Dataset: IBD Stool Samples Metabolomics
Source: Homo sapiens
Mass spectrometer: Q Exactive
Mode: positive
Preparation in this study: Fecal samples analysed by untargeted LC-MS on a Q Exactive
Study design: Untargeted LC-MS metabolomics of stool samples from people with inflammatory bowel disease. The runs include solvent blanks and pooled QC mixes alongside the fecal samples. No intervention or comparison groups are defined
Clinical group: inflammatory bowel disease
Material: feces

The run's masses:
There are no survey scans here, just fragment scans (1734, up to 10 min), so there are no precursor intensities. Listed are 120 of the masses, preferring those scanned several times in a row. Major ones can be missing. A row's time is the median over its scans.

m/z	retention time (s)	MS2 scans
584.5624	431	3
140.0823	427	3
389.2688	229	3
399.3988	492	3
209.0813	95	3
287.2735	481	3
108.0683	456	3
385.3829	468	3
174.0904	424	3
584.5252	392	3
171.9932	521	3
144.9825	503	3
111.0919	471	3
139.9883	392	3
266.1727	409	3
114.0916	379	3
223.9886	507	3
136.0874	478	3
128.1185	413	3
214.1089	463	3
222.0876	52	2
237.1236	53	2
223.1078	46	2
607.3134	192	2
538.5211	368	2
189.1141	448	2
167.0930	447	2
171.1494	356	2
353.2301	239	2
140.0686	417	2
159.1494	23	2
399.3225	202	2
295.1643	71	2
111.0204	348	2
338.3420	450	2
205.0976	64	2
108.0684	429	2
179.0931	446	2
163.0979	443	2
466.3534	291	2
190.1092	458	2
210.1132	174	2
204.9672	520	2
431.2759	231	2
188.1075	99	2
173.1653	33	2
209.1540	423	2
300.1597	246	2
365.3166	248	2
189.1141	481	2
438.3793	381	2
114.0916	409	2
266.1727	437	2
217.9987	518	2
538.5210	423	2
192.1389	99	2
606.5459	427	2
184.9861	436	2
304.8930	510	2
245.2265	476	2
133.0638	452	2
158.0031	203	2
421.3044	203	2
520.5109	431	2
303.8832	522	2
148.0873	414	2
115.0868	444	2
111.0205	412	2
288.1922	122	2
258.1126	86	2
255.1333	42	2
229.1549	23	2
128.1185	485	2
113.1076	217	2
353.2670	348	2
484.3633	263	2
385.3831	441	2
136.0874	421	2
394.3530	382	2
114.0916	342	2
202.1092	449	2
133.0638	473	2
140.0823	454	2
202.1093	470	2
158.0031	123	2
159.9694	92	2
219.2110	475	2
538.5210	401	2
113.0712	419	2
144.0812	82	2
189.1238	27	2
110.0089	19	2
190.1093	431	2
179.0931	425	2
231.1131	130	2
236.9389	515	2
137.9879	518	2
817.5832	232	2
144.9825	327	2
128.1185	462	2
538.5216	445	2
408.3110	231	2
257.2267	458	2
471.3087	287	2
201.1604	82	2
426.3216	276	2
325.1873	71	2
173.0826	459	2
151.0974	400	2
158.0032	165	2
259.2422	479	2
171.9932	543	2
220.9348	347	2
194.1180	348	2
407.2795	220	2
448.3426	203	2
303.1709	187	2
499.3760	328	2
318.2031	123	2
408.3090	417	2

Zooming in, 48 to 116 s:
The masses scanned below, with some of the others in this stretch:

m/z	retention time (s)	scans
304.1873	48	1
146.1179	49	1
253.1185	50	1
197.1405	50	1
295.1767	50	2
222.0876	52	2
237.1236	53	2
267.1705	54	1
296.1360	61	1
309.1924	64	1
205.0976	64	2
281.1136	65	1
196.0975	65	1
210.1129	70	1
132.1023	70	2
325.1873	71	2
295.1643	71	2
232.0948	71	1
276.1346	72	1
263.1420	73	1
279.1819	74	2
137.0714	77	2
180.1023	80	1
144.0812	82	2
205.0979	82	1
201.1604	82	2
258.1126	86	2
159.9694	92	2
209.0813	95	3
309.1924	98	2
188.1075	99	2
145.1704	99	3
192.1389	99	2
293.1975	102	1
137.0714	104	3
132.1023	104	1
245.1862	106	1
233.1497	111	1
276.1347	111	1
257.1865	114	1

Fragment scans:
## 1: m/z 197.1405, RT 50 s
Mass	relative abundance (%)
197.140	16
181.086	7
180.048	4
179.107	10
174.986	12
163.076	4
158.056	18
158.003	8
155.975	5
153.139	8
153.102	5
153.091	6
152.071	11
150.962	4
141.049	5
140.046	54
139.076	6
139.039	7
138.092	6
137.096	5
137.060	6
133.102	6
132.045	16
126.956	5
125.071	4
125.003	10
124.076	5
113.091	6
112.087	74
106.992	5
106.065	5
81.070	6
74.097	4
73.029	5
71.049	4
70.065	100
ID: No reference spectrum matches. Formula: undetermined. Small ions: 153.139 C9H17N2+, 153.091 C9H13O2+, 139.076 C8H11O2+, 138.092 C8H12NO+, 137.096 C9H13O+, 124.076 C7H10NO+, 112.087 C5H10N3+, 70.065 C4H8N+. Commonly read as 70.065 (proline immonium), though other structures fit.

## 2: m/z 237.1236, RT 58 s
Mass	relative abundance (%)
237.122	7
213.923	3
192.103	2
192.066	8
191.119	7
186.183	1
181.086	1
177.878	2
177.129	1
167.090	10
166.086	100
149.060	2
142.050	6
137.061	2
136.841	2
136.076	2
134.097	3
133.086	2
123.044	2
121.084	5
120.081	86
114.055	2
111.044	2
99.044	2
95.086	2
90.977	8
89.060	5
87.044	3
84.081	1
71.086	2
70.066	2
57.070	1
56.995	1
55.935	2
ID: Composition C12H17N2O3+; not identified further. (p = 1.00). Class: Carboxylic acids and derivatives.
Peaks: 237.122 C12H17N2O3+ precursor; 192.066 C10H10NO3+ (C2H7N lost); 191.119 C11H15N2O+ (CH2O2 lost); 166.086 C9H12NO2+ (C3H5NO lost); 142.050 C6H8NO3+ (C6H9N lost); 120.081 C8H10N+ (C4H7NO3 lost)
Possible structures for C12H16N2O3 [M+H]+ (probability): Ala-phe, CC(N)C(=O)NC(Cc1ccccc1)C(=O)O (0.29); 2-(ethylcarbamoylamino)-3-phenylpropanoic acid, CCNC(=O)NC(Cc1ccccc1)C(=O)O (0.08); beta-Ala-Phe, NCCC(=O)NC(Cc1ccccc1)C(=O)O (0.03); something else (0.60)

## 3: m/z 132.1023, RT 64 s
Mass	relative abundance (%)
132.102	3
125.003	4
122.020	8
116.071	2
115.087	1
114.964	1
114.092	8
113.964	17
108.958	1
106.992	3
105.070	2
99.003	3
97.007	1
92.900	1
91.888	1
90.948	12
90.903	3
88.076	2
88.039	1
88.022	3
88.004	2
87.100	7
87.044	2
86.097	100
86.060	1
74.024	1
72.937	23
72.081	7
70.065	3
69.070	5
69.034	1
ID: C6H14NO2+; most likely C6H13NO2 as [M+H]+. No structure assigned. (p = 0.99). Class: Carboxylic acids and derivatives.
Peaks: 132.102 C6H14NO2+ precursor; 114.092 C6H12NO+ (H2O lost); 86.097 C5H12N+ (CH2O2 lost); 72.081 C4H10N+ (C2H4O2 lost); 69.070 C5H9+ (CH5NO2 lost)
Possible structures for C6H13NO2 [M+H]+ (probability): Leucine, CC(C)CC(N)C(=O)O (0.29); Isoleucine, CCC(C)C(N)C(=O)O (0.12); Norleucine, CCCCC(N)C(=O)O (0.05); something else (0.54)

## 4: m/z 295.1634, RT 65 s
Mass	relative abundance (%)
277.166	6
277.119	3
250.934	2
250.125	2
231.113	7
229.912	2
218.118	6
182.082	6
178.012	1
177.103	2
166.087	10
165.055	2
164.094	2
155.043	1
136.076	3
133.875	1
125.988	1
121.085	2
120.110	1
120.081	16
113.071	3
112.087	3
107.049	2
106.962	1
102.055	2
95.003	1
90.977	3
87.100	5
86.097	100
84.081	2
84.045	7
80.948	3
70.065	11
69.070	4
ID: Best ion formula, uncertain: C13H24N2NaO4+. Another ion of the same compound would help confirm this. (p = 0.72).
Peaks: 218.118 C13H16NO2+; 182.082 C9H12NO3+; 166.087 C9H12NO2+; 120.081 C8H10N+; 86.097 C5H12N+; 84.045 C4H6NO+; 70.065 C4H8N+

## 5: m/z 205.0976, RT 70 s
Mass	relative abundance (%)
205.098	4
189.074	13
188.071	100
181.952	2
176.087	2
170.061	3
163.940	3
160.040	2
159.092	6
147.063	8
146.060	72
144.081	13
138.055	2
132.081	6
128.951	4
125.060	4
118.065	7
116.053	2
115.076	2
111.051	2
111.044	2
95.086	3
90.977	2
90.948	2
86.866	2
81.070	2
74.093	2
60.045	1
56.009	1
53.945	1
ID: Tryptophan, C11H12N2O2, [M+H]+, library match (level 2). SMILES NC(Cc1c[nH]c2ccccc12)C(=O)O Could also be O=C(O)CNCc1c[nH]c2ccccc12.
Peaks: 205.098 C11H13N2O2+ precursor; 188.071 C11H10NO2+ (NH3 lost); 170.061 C11H8NO+ (H2O + NH3 lost); 159.092 C10H11N2+ (CH2O2 lost); 146.060 C9H8NO+ (C2H5NO lost); 144.081 C10H10N+ (CH3NO2 lost); 132.081 C9H10N+ (C2H3NO2 lost); 118.065 C8H8N+ (C3H5NO2 lost)

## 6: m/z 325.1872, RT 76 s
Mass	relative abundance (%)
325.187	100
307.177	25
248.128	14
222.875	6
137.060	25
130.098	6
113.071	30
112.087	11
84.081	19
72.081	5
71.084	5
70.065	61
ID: Composition C15H25N4O4+; not identified further. (p = 0.98).
Peaks: 325.187 C15H25N4O4+ precursor; 307.177 C15H23N4O3+ (H2O lost); 248.128 C14H18NO3+ (CH7N3O lost); 137.060 C8H9O2+ (C7H16N4O2 lost); 130.098 C5H12N3O+ (C10H13NO3 lost); 113.071 C5H9N2O+; 112.087 C5H10N3+; 84.081 C5H10N+; 72.081 C4H10N+; 70.065 C4H8N+
Possible structures for C15H24N4O4 [M+H]+ (probability): COc1cc(CCC(=O)NCCC(O)CNC(=N)N)ccc1O (in silico) (0.13); something else (0.87)

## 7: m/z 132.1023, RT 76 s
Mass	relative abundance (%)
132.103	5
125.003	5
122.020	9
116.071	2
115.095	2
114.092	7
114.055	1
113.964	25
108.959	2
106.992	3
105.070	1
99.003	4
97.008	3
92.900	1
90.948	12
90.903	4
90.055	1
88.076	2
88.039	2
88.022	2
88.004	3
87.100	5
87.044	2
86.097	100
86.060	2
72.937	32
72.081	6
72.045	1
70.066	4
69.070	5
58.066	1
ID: C6H14NO2+; most likely C6H13NO2 as [M+H]+. No structure assigned. (p = 0.99). Class: Carboxylic acids and derivatives.
Peaks: 132.103 C6H14NO2+ precursor; 114.092 C6H12NO+ (H2O lost); 86.097 C5H12N+ (CH2O2 lost); 72.081 C4H10N+ (C2H4O2 lost); 69.070 C5H9+ (CH5NO2 lost)
Possible structures for C6H13NO2 [M+H]+ (probability): Leucine, CC(C)CC(N)C(=O)O (0.29); Isoleucine, CCC(C)C(N)C(=O)O (0.12); Norleucine, CCCCC(N)C(=O)O (0.05); something else (0.54)

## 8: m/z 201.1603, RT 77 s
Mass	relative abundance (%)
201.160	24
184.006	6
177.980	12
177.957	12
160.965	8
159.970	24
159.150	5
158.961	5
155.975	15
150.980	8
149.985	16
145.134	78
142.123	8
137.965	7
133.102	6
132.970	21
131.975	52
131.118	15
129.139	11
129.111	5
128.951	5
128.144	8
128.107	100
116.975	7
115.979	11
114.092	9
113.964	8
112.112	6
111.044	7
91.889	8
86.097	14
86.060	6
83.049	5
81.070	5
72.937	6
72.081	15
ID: C10H21N2O2+; most likely C10H20N2O2 as [M+H]+. No structure assigned. (p = 0.92). Class: Carboxylic acids and derivatives.
Peaks: 201.160 C10H21N2O2+ precursor; 159.150 C8H19N2O+ (C2H2O lost); 145.134 C7H17N2O+ (C3H4O lost); 142.123 C8H16NO+ (C2H5NO lost); 131.118 C6H15N2O+ (C4H6O lost); 129.139 C7H17N2+ (C3H4O2 lost); 128.144 C8H18N+ (C2H3NO2 lost); 128.107 C7H14NO+ (C3H7NO lost); 114.092 C6H12NO+ (C4H9NO lost); 112.112 C7H14N+ (C3H7NO2 lost); 86.097 C5H12N+ (C5H9NO2 lost); 86.060 C4H8NO+ (C6H13NO lost); 83.049 C5H7O+ (C5H14N2O lost); 81.070 C6H9+ (C4H12N2O2 lost); 72.081 C4H10N+ (C6H11NO2 lost)
Possible structures for C10H20N2O2 [M+H]+ (probability): CCC(=O)NCCCCCNC(C)=O (in silico) (0.15); something else (0.85)

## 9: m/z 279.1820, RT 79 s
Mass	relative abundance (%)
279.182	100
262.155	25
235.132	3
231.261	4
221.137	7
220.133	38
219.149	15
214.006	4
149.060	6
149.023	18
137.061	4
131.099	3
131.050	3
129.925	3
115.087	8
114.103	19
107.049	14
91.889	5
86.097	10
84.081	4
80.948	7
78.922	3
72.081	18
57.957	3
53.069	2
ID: C14H23N4O2+; most likely C14H22N4O2 as [M+H]+. No structure assigned. (p = 0.94).
Peaks: 279.182 C14H23N4O2+ precursor; 262.155 C14H20N3O2+ (NH3 lost); 220.133 C13H18NO2+ (CH5N3 lost); 219.149 C13H19N2O+ (CH4N2O lost); 149.060 C9H9O2+ (C5H14N4 lost); 137.061 C8H9O2+ (C6H14N4 lost); 131.050 C9H7O+ (C5H16N4O lost); 115.087 C5H11N2O+ (C9H12N2O lost); 114.103 C5H12N3+ (C9H11NO2 lost); 107.049 C7H7O+ (C7H16N4O lost); 86.097 C5H12N+ (C9H11N3O2 lost); 84.081 C5H10N+ (C9H13N3O2 lost); 72.081 C4H10N+
Possible structures for C14H22N4O2 [M+H]+ (probability): N=C(N)NCCCCNC(=O)CCc1ccc(O)cc1 (in silico) (0.22); something else (0.78)

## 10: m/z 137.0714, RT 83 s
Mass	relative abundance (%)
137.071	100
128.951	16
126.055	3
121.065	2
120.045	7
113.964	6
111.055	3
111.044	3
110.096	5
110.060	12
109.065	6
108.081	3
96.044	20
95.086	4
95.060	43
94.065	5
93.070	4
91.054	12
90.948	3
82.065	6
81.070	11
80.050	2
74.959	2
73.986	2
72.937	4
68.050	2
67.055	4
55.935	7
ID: Composition C7H9N2O+; not identified further. (p = 0.91).
Peaks: 137.071 C7H9N2O+ precursor; 120.045 C7H6NO+ (NH3 lost); 111.055 C5H7N2O+ (C2H2 lost); 110.060 C6H8NO+ (HCN lost); 96.044 C5H6NO+ (C2H3N lost); 95.060 C5H7N2+ (C2H2O lost); 94.065 C6H8N+ (HNCO lost); 82.065 C5H8N+ (C2HNO lost); 81.070 C6H9+ (CN2O lost); 80.050 C5H6N+ (C2H3NO lost); 68.050 C4H6N+ (C3H3NO lost); 67.055 C5H7+ (C2H2N2O lost)

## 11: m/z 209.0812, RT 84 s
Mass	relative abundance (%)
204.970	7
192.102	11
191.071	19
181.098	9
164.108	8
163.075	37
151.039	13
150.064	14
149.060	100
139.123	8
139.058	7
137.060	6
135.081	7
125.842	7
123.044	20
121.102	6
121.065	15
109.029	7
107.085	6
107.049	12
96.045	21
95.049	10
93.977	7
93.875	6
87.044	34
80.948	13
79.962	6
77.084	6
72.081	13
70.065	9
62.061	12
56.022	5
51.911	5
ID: C11H13O4+; most likely C11H12O4 as [M+H]+. No structure assigned. (p = 0.92).
Peaks: 191.071 C11H11O3+ (H2O lost); 163.075 C10H11O2+ (CH2O2 lost); 151.039 C8H7O3+ (C3H6O lost); 149.060 C9H9O2+ (C2H4O2 lost); 137.060 C8H9O2+ (C3H4O2 lost); 135.081 C9H11O+ (C2H2O3 lost); 123.044 C7H7O2+ (C4H6O2 lost); 121.102 C9H13+ (C2O4 lost); 121.065 C8H9O+ (C3H4O3 lost); 109.029 C6H5O2+ (C5H8O2 lost); 107.085 C8H11+ (C3H2O4 lost); 107.049 C7H7O+ (C4H6O3 lost); 95.049 C6H7O+ (C5H6O3 lost); 87.044 C4H7O2+ (C7H6O2 lost)

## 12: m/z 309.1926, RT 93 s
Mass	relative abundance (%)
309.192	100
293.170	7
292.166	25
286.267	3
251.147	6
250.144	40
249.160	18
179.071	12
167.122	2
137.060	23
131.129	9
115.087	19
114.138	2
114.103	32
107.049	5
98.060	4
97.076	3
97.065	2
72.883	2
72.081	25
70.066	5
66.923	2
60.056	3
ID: C15H25N4O3+; most likely C15H24N4O3 as [M+H]+. No structure assigned. (p = 0.97).
Peaks: 309.192 C15H25N4O3+ precursor; 292.166 C15H22N3O3+ (NH3 lost); 250.144 C14H20NO3+ (CH5N3 lost); 249.160 C14H21N2O2+ (CH4N2O lost); 179.071 C10H11O3+ (C5H14N4 lost); 137.060 C8H9O2+ (C7H16N4O lost); 131.129 C5H15N4+ (C10H10O3 lost); 115.087 C5H11N2O+ (C10H14N2O2 lost); 114.103 C5H12N3+ (C10H13NO3 lost); 107.049 C7H7O+; 98.060 C5H8NO+; 97.076 C5H9N2+; 97.065 C6H9O+; 72.081 C4H10N+; 70.066 C4H8N+
Possible structures for C15H24N4O3 [M+H]+ (probability): COc1cc(CCC(=O)NCCCCNC(=N)N)ccc1O (in silico) (0.13); COc1ccc(CCC(=O)NCCCCNC(=N)N)cc1O (in silico) (0.07); something else (0.80)

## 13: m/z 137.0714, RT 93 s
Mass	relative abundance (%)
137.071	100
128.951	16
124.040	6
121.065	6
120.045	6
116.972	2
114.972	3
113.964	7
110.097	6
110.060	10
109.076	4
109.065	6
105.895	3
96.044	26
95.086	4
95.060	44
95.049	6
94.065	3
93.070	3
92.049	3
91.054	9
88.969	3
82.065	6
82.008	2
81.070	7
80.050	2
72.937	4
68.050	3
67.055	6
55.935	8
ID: Composition C7H9N2O+; not identified further. (p = 0.91).
Peaks: 137.071 C7H9N2O+ precursor; 120.045 C7H6NO+ (NH3 lost); 110.060 C6H8NO+ (HCN lost); 109.076 C6H9N2+ (CO lost); 96.044 C5H6NO+ (C2H3N lost); 95.060 C5H7N2+ (C2H2O lost); 95.049 C6H7O+ (CH2N2 lost); 94.065 C6H8N+ (HNCO lost); 92.049 C6H6N+ (CH3NO lost); 82.065 C5H8N+ (C2HNO lost); 81.070 C6H9+ (CN2O lost); 80.050 C5H6N+ (C2H3NO lost); 68.050 C4H6N+ (C3H3NO lost); 67.055 C5H7+ (C2H2N2O lost)

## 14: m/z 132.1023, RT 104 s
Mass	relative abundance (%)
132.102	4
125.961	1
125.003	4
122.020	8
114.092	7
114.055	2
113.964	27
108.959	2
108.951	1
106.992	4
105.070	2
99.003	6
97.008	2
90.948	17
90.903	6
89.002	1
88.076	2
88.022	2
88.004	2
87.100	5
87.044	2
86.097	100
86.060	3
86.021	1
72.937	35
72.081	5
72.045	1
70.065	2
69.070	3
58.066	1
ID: C6H14NO2+; most likely C6H13NO2 as [M+H]+. No structure assigned. (p = 0.98). Class: Carboxylic acids and derivatives.
Peaks: 132.102 C6H14NO2+ precursor; 114.092 C6H12NO+ (H2O lost); 86.097 C5H12N+ (CH2O2 lost); 72.081 C4H10N+ (C2H4O2 lost)
Possible structures for C6H13NO2 [M+H]+ (probability): Leucine, CC(C)CC(N)C(=O)O (0.29); Isoleucine, CCC(C)C(N)C(=O)O (0.12); Norleucine, CCCCC(N)C(=O)O (0.05); something else (0.54)

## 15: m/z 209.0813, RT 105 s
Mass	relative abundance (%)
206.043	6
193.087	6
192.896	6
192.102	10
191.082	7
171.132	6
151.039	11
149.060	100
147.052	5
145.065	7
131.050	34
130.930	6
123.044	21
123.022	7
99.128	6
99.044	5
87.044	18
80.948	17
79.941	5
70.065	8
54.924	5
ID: Composition C11H13O4+; not identified further. (p = 0.96).
Peaks: 151.039 C8H7O3+ (C3H6O lost); 149.060 C9H9O2+ (C2H4O2 lost); 145.065 C10H9O+ (CH2O2 + H2O lost); 131.050 C9H7O+ (C2H6O3 lost); 123.044 C7H7O2+ (C4H6O2 lost); 99.044 C5H7O2+ (C6H6O2 lost); 87.044 C4H7O2+ (C7H6O2 lost)

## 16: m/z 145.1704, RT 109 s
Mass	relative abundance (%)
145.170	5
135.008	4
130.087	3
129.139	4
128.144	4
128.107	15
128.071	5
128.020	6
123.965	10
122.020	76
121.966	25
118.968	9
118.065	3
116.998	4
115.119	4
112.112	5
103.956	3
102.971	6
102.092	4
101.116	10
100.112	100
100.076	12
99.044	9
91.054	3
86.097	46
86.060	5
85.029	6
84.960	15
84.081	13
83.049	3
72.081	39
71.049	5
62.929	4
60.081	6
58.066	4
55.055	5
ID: C8H21N2+; most likely C8H20N2 as [M+H]+. No structure assigned. (p = 0.90).
Peaks: 145.170 C8H21N2+ precursor; 129.139 C7H17N2+ (CH4 lost); 100.112 C6H14N+ (C2H7N lost); 86.097 C5H12N+ (C3H9N lost); 72.081 C4H10N+ (C4H11N lost); 60.081 C3H10N+ (C5H11N lost); 55.055 C4H7+

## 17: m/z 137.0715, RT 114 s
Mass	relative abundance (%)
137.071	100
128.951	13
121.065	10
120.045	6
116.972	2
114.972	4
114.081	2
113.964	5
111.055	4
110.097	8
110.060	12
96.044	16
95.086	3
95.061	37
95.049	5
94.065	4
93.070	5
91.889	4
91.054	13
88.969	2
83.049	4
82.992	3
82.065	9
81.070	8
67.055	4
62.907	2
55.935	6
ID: Composition C7H9N2O+; not identified further. (p = 0.91).
Peaks: 137.071 C7H9N2O+ precursor; 120.045 C7H6NO+ (NH3 lost); 111.055 C5H7N2O+ (C2H2 lost); 110.060 C6H8NO+ (HCN lost); 96.044 C5H6NO+ (C2H3N lost); 95.061 C5H7N2+ (C2H2O lost); 95.049 C6H7O+ (CH2N2 lost); 94.065 C6H8N+ (HNCO lost); 83.049 C5H7O+ (C2H2N2 lost); 82.065 C5H8N+ (C2HNO lost); 81.070 C6H9+ (CN2O lost); 67.055 C5H7+ (C2H2N2O lost)

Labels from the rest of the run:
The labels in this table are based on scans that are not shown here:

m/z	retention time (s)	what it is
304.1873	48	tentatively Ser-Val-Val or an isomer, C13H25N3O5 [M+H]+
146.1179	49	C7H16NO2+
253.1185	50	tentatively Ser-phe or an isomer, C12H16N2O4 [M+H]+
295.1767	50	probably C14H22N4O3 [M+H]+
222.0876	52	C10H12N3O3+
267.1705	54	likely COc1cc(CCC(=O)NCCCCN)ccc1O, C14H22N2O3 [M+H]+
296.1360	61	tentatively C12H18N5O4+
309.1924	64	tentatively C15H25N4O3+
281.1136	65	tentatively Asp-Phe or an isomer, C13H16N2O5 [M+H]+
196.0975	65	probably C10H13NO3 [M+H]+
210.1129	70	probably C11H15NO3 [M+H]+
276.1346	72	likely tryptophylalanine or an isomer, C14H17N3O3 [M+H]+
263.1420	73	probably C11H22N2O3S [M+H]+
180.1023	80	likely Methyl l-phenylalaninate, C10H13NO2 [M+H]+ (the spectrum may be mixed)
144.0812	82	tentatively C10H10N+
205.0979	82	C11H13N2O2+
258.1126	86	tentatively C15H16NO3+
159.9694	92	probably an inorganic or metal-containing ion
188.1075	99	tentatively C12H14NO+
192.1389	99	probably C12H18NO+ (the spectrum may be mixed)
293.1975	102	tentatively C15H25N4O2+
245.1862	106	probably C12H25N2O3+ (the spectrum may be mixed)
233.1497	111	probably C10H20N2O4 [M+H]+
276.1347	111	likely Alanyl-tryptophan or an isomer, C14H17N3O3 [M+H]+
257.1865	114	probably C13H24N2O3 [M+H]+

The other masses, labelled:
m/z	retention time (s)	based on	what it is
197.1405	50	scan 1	no label
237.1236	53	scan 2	C12H17N2O3+
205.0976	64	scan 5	putatively Tryptophan or an isomer, C11H12N2O2 [M+H]+
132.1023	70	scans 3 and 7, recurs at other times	probably C6H13NO2 [M+H]+ (perhaps background, or a peak's tail)
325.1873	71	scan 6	C15H25N4O4+
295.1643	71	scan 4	tentatively C13H24N2NaO4+
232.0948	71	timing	probably [M+Na]+ of the molecule that gives 210.1129 (C11H15NO3)
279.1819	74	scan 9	probably C14H22N4O2 [M+H]+
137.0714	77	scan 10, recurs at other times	C7H9N2O+ (perhaps background, or a peak's tail)
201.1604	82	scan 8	probably C10H20N2O2 [M+H]+
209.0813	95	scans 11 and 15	probably C11H12O4 [M+H]+
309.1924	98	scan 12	probably C15H24N4O3 [M+H]+
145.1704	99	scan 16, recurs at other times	probably C8H20N2 [M+H]+ (perhaps background, or a peak's tail)
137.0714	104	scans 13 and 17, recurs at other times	C7H9N2O+ (perhaps background, or a peak's tail)
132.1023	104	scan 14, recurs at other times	probably C6H13NO2 [M+H]+ (perhaps background, or a peak's tail)

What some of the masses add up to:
- At 70 s, 2 masses probably come from one molecule, C11H15NO3: 210.1129 [M+H]+ and 232.0948 [M+Na]+.